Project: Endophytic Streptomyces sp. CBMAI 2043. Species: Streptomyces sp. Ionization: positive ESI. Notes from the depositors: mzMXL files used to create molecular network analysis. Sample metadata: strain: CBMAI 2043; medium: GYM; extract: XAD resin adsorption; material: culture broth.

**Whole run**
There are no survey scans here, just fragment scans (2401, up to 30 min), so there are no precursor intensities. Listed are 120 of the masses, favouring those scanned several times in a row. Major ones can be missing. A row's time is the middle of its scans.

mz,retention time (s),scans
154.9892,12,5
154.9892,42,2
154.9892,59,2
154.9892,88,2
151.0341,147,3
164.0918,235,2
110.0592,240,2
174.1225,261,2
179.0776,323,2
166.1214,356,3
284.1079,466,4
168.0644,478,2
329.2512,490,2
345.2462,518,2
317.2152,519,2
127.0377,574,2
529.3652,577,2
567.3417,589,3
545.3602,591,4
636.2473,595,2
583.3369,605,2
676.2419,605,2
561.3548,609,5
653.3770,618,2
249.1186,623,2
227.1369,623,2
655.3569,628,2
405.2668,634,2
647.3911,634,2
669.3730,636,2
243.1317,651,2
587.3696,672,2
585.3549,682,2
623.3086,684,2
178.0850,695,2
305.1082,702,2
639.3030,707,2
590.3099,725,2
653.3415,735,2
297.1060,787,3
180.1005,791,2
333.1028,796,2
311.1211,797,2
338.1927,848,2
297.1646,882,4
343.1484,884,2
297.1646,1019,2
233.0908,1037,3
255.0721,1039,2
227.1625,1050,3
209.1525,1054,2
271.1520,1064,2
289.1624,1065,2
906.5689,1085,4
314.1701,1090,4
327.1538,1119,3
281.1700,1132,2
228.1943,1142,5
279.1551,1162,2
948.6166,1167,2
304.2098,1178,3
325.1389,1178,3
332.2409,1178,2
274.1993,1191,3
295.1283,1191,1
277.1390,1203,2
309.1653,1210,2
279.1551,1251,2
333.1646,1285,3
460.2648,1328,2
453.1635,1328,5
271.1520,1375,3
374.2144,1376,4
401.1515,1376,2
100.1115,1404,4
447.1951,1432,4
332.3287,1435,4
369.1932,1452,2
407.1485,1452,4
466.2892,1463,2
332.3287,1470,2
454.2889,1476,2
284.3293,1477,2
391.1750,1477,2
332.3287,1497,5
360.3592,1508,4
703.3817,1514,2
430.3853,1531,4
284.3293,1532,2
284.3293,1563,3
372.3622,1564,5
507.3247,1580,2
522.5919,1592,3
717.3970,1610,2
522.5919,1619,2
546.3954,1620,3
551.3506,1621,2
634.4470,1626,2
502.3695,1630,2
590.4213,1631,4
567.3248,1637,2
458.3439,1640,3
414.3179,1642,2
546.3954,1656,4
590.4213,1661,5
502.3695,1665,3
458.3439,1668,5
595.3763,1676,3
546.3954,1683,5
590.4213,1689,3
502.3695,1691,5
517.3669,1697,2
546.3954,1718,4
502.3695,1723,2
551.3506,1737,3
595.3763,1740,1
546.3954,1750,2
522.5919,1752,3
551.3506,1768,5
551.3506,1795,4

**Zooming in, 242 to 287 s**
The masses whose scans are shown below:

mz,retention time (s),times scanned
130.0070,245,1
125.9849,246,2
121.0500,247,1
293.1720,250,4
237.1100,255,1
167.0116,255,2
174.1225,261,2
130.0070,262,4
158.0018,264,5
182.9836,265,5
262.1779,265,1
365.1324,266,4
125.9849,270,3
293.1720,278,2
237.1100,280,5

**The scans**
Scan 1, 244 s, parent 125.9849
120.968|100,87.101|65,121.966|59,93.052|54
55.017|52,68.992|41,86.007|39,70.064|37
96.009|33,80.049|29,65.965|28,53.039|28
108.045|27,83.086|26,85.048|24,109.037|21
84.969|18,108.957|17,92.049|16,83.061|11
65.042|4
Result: Neutral losses: C2H4O2 to 65.965. Formula: undetermined. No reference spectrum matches.

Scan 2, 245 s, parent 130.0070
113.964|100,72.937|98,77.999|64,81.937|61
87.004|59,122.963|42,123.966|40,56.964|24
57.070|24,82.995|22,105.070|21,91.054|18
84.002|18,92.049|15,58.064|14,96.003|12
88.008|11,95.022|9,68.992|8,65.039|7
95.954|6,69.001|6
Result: Reads as iron adduct ion (FeC4H10O+).

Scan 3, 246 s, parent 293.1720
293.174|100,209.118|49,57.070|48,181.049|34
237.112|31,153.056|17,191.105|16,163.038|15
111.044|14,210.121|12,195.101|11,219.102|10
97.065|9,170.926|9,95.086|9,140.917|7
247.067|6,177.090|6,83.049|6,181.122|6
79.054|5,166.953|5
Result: Neutral losses: C4H8 to 237.112. Candidate ion formulas, none certain: C17H25O4+, score 0.58. The first would be C17H24O4 as [M+H]+. If C17H25O4+: fragments: 237.112 C13H17O4+, 219.102 C13H15O3+, 209.118 C12H17O3+, 195.101 C11H15O3+, 181.122 C11H17O2+, 181.049 C9H9O4+, 177.090 C11H13O2+, 163.038 C9H7O3+, 111.044 C6H7O2+, 97.065 C6H9O+, 95.086 C7H11+, 83.049 C5H7O+, 79.054 C6H7+, 57.070 C4H9+. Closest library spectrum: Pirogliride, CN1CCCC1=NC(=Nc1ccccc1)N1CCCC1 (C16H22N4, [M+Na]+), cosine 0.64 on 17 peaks; too weak to name it.

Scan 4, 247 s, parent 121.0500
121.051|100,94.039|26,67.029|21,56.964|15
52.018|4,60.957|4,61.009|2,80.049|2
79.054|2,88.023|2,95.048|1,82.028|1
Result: Likely Purine, c1ncc2nc[nH]c2n1 (C5H4N4, [M+H]+).
Ranked candidates for C5H4N4 [M+H]+:
Purine, c1ncc2nc[nH]c2n1 0.70
2,4,7,8-tetrazabicyclo[4.2.1]nona-1(8),2,4,6(9)-tetraene, C1=NC=Nc2cc1[nH]n2 0.03
something else 0.27
Peaks:
52.018 C3H2N+ (loss of C2H3N3)
67.029 C3H3N2+ (loss of C2H2N2)
94.039 C4H4N3+ (loss of HCN)
121.051 C5H5N4+ precursor

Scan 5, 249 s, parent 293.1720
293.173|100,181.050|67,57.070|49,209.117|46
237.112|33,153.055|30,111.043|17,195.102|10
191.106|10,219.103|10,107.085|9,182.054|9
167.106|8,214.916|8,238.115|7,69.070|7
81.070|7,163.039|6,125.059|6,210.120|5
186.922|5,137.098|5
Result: Neutral losses: C4H8 to 237.112. Candidate ion formulas, none certain: C17H25O4+, score 0.66. The first would be C17H24O4 as [M+H]+. If C17H25O4+: assigned ions: 237.112 C13H17O4+, 209.117 C12H17O3+, 195.102 C11H15O3+, 191.106 C12H15O2+, 181.050 C9H9O4+, 167.106 C10H15O2+, 163.039 C9H7O3+, 153.055 C8H9O3+, 125.059 C7H9O2+, 107.085 C8H11+, 81.070 C6H9+, 69.070 C5H9+, 57.070 C4H9+. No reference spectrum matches.

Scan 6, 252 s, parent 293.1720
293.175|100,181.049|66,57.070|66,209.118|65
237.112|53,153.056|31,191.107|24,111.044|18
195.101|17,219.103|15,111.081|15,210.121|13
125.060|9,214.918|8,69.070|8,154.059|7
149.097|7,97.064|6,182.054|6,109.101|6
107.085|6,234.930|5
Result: Neutral losses: C4H8 to 237.112. Candidate ion formulas, none certain: C17H25O4+, score 0.66. The first would be C17H24O4 as [M+H]+. If C17H25O4+: assigned ions: 237.112 C13H17O4+, 219.103 C13H15O3+, 209.118 C12H17O3+, 195.101 C11H15O3+, 191.107 C12H15O2+, 181.049 C9H9O4+, 153.056 C8H9O3+, 149.097 C10H13O+, 125.060 C7H9O2+, 111.081 C7H11O+, 111.044 C6H7O2+, 109.101 C8H13+, 107.085 C8H11+, 97.064 C6H9O+, 69.070 C5H9+, 57.070 C4H9+. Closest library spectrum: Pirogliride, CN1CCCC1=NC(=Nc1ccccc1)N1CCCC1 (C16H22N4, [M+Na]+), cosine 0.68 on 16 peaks; too weak to name it.

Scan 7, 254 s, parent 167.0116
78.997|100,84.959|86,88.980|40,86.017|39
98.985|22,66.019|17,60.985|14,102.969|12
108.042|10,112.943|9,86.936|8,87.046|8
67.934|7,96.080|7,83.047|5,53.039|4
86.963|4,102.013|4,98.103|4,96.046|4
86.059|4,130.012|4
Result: Reads as inorganic or metal-containing ion.

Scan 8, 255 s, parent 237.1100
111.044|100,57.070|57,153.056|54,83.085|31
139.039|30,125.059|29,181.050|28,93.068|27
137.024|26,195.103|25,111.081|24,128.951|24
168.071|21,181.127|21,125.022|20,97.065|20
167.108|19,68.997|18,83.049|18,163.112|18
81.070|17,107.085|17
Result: Composition C13H17O4+; not identified further.
Ranked candidates for C13H16O4 [M+H]+:
Ethyl vanillin isobutyrate, CCOc1cc(C=O)ccc1OC(=O)C(C)C 0.10
COc1cc2c(cc1OC)C(=O)CC(C)(C)O2 0.08
Xyloketal H, CC1COC2(C)Oc3cc(O)cc(O)c3CC12 0.05
something else 0.77
Peaks:
57.070 C4H9+
68.997 C3HO2+
81.070 C6H9+
83.049 C5H7O+
83.085 C6H11+
97.065 C6H9O+
107.085 C8H11+
111.044 C6H7O2+
111.081 C7H11O+
125.022 C6H5O3+
125.059 C7H9O2+
137.024 C7H5O3+
139.039 C7H7O3+ (loss of C6H10O)
153.056 C8H9O3+ (loss of C5H8O)
163.112 C11H15O+ (loss of C2H2O3)
181.050 C9H9O4+ (loss of C4H8)

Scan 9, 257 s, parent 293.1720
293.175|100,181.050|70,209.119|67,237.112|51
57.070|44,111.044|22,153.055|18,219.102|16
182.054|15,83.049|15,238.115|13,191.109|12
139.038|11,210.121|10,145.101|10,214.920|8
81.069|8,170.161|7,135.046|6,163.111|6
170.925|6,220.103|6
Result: Neutral losses: C4H8 to 237.112. Low-mass fragments fit 111.044 C6H7O2+, 83.049 C5H7O+, 81.069 C6H9+, 57.070 C4H9+. Formula: undetermined. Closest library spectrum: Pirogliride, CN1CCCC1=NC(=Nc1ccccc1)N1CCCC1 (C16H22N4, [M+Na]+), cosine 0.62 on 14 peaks; too weak to name it.

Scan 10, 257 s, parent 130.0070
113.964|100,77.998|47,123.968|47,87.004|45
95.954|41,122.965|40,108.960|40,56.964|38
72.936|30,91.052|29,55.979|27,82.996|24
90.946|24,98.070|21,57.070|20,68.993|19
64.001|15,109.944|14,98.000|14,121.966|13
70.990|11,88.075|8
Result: Reads as iron adduct ion (FeC4H10O+).

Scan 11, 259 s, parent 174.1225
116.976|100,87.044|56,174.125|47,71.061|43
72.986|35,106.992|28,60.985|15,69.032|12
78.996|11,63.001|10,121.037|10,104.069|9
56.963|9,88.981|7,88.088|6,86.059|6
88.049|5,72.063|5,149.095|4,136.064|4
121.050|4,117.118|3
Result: Tentative composition C7H16N3O2+. The call may need more than this one scan. Much of the strong signal is not assigned to this ion.

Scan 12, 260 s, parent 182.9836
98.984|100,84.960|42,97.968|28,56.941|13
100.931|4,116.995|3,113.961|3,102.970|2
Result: Reads as inorganic or metal-containing ion.

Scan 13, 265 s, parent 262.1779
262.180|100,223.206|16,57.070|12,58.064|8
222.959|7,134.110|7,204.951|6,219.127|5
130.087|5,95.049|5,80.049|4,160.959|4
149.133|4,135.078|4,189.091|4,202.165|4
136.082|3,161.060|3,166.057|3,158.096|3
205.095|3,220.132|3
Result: Tentative composition C16H24NO2+.

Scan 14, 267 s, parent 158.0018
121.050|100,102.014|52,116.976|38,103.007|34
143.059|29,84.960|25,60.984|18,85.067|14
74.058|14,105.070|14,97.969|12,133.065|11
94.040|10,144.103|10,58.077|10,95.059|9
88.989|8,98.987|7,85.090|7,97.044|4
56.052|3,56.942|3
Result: Formula: undetermined. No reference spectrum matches.

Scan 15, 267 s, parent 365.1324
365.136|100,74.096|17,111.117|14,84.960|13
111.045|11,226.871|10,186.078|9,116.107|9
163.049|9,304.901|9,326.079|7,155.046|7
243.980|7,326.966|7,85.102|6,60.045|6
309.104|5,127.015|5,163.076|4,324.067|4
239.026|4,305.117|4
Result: Low-mass fragments fit 116.107 C6H14NO+, 111.117 C8H15+, 111.045 C6H7O2+, 74.096 C4H12N+. Formula: undetermined. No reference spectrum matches.

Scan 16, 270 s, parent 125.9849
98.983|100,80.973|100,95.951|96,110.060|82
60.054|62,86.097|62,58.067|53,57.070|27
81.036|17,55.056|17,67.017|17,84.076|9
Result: Formula: undetermined. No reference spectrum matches.

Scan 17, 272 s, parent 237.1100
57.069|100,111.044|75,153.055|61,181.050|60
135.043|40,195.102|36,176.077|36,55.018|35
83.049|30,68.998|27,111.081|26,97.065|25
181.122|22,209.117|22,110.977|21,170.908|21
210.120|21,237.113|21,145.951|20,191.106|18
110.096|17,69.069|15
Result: Composition C13H17O4+; not identified further.
Peaks:
55.018 C3H3O+
57.069 C4H9+
68.998 C3HO2+
83.049 C5H7O+
97.065 C6H9O+
111.044 C6H7O2+
111.081 C7H11O+
135.043 C8H7O2+
153.055 C8H9O3+ (loss of C5H8O)
181.050 C9H9O4+ (loss of C4H8)
181.122 C11H17O2+ (loss of C2O2)
195.102 C11H15O3+ (loss of C2H2O)
209.117 C12H17O3+ (loss of CO)
237.113 C13H17O4+ precursor

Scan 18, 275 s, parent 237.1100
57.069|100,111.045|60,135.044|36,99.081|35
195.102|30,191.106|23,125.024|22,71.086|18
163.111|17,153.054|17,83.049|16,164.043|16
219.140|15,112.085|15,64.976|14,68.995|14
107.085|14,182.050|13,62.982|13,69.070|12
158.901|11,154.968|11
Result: Composition C13H17O4+; not identified further.
Peaks:
57.069 C4H9+
69.070 C5H9+
71.086 C5H11+
83.049 C5H7O+
99.081 C6H11O+
107.085 C8H11+
111.045 C6H7O2+
125.024 C6H5O3+
135.044 C8H7O2+
153.054 C8H9O3+ (loss of C5H8O)
163.111 C11H15O+ (loss of C2H2O3)
191.106 C12H15O2+ (loss of CH2O2)
195.102 C11H15O3+ (loss of C2H2O)

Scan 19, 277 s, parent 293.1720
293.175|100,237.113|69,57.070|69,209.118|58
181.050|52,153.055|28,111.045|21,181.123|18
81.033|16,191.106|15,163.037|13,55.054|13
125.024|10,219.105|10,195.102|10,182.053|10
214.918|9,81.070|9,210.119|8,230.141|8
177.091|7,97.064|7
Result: Neutral losses: C4H8 to 237.113. Candidate ion formulas, none certain: C17H25O4+, score 0.72. The first would be C17H24O4 as [M+H]+. If C17H25O4+: fragment formulas: 237.113 C13H17O4+, 209.118 C12H17O3+, 195.102 C11H15O3+, 191.106 C12H15O2+, 181.123 C11H17O2+, 181.050 C9H9O4+, 177.091 C11H13O2+, 153.055 C8H9O3+, 125.024 C6H5O3+, 111.045 C6H7O2+, 97.064 C6H9O+, 81.070 C6H9+, 81.033 C5H5O+, 57.070 C4H9+, 55.054 C4H7+. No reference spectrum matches.

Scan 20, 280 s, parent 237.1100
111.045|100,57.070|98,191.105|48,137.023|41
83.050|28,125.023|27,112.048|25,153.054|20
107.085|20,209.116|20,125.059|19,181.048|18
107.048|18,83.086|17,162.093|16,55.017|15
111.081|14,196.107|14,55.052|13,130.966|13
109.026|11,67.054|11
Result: Composition C13H17O4+; not identified further.
Peaks:
55.017 C3H3O+
57.070 C4H9+
67.054 C5H7+
83.050 C5H7O+
83.086 C6H11+
107.085 C8H11+
111.045 C6H7O2+
111.081 C7H11O+
125.023 C6H5O3+
125.059 C7H9O2+
137.023 C7H5O3+
153.054 C8H9O3+ (loss of C5H8O)

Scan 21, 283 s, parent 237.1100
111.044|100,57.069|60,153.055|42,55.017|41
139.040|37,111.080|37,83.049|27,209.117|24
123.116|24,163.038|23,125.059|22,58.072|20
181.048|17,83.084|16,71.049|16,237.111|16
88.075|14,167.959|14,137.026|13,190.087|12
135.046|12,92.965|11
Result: Composition C13H17O4+; not identified further.
Ranked candidates for C13H16O4 [M+H]+:
Ethyl vanillin isobutyrate, CCOc1cc(C=O)ccc1OC(=O)C(C)C 0.24
COc1cc2c(cc1OC)C(=O)CC(C)(C)O2 0.05
COC(=O)C12C(O)C=CC(O)C1C1C=CC2C1 0.05
something else 0.66
Peaks:
55.017 C3H3O+
57.069 C4H9+
71.049 C4H7O+
83.049 C5H7O+
111.044 C6H7O2+
111.080 C7H11O+
123.116 C9H15+
125.059 C7H9O2+
153.055 C8H9O3+ (loss of C5H8O)
163.038 C9H7O3+ (loss of C4H10O)
209.117 C12H17O3+ (loss of CO)
237.111 C13H17O4+ precursor

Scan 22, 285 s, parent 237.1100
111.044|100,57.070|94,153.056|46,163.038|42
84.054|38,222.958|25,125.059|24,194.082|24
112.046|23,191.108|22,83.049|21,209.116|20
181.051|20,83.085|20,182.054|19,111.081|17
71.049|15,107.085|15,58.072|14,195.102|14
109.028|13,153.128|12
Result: Composition C13H17O4+; not identified further.
Peaks:
57.070 C4H9+
71.049 C4H7O+
83.049 C5H7O+
83.085 C6H11+
107.085 C8H11+
109.028 C6H5O2+
111.044 C6H7O2+
111.081 C7H11O+
153.128 C10H17O+ (loss of C3O3)
195.102 C11H15O3+ (loss of C2H2O)
209.116 C12H17O3+ (loss of CO)

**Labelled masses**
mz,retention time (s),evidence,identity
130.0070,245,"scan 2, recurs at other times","probably an iron adduct ion (perhaps background, or a peak's tail)"
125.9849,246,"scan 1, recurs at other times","unassigned (perhaps background, or a peak's tail)"
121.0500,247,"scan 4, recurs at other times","likely Purine, C5H4N4 [M+H]+ (perhaps background, or a peak's tail)"
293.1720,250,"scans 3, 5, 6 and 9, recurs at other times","unassigned (perhaps background, or a peak's tail)"
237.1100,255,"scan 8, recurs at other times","C13H17O4+ (perhaps background, or a peak's tail)"
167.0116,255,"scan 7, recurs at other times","probably an inorganic or metal-containing ion (perhaps background, or a peak's tail)"
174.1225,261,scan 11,tentatively C7H16N3O2+ (the spectrum may be mixed)
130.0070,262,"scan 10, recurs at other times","probably an iron adduct ion (perhaps background, or a peak's tail)"
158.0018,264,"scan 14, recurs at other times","unassigned (perhaps background, or a peak's tail)"
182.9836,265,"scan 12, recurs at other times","probably an inorganic or metal-containing ion (perhaps background, or a peak's tail)"
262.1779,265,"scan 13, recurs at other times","tentatively C16H24NO2+ (perhaps background, or a peak's tail)"
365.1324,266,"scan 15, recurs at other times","unassigned (perhaps background, or a peak's tail)"
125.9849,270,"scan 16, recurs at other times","unassigned (perhaps background, or a peak's tail)"
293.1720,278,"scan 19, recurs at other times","unassigned (perhaps background, or a peak's tail)"
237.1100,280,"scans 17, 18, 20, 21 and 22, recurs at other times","C13H17O4+ (perhaps background, or a peak's tail)"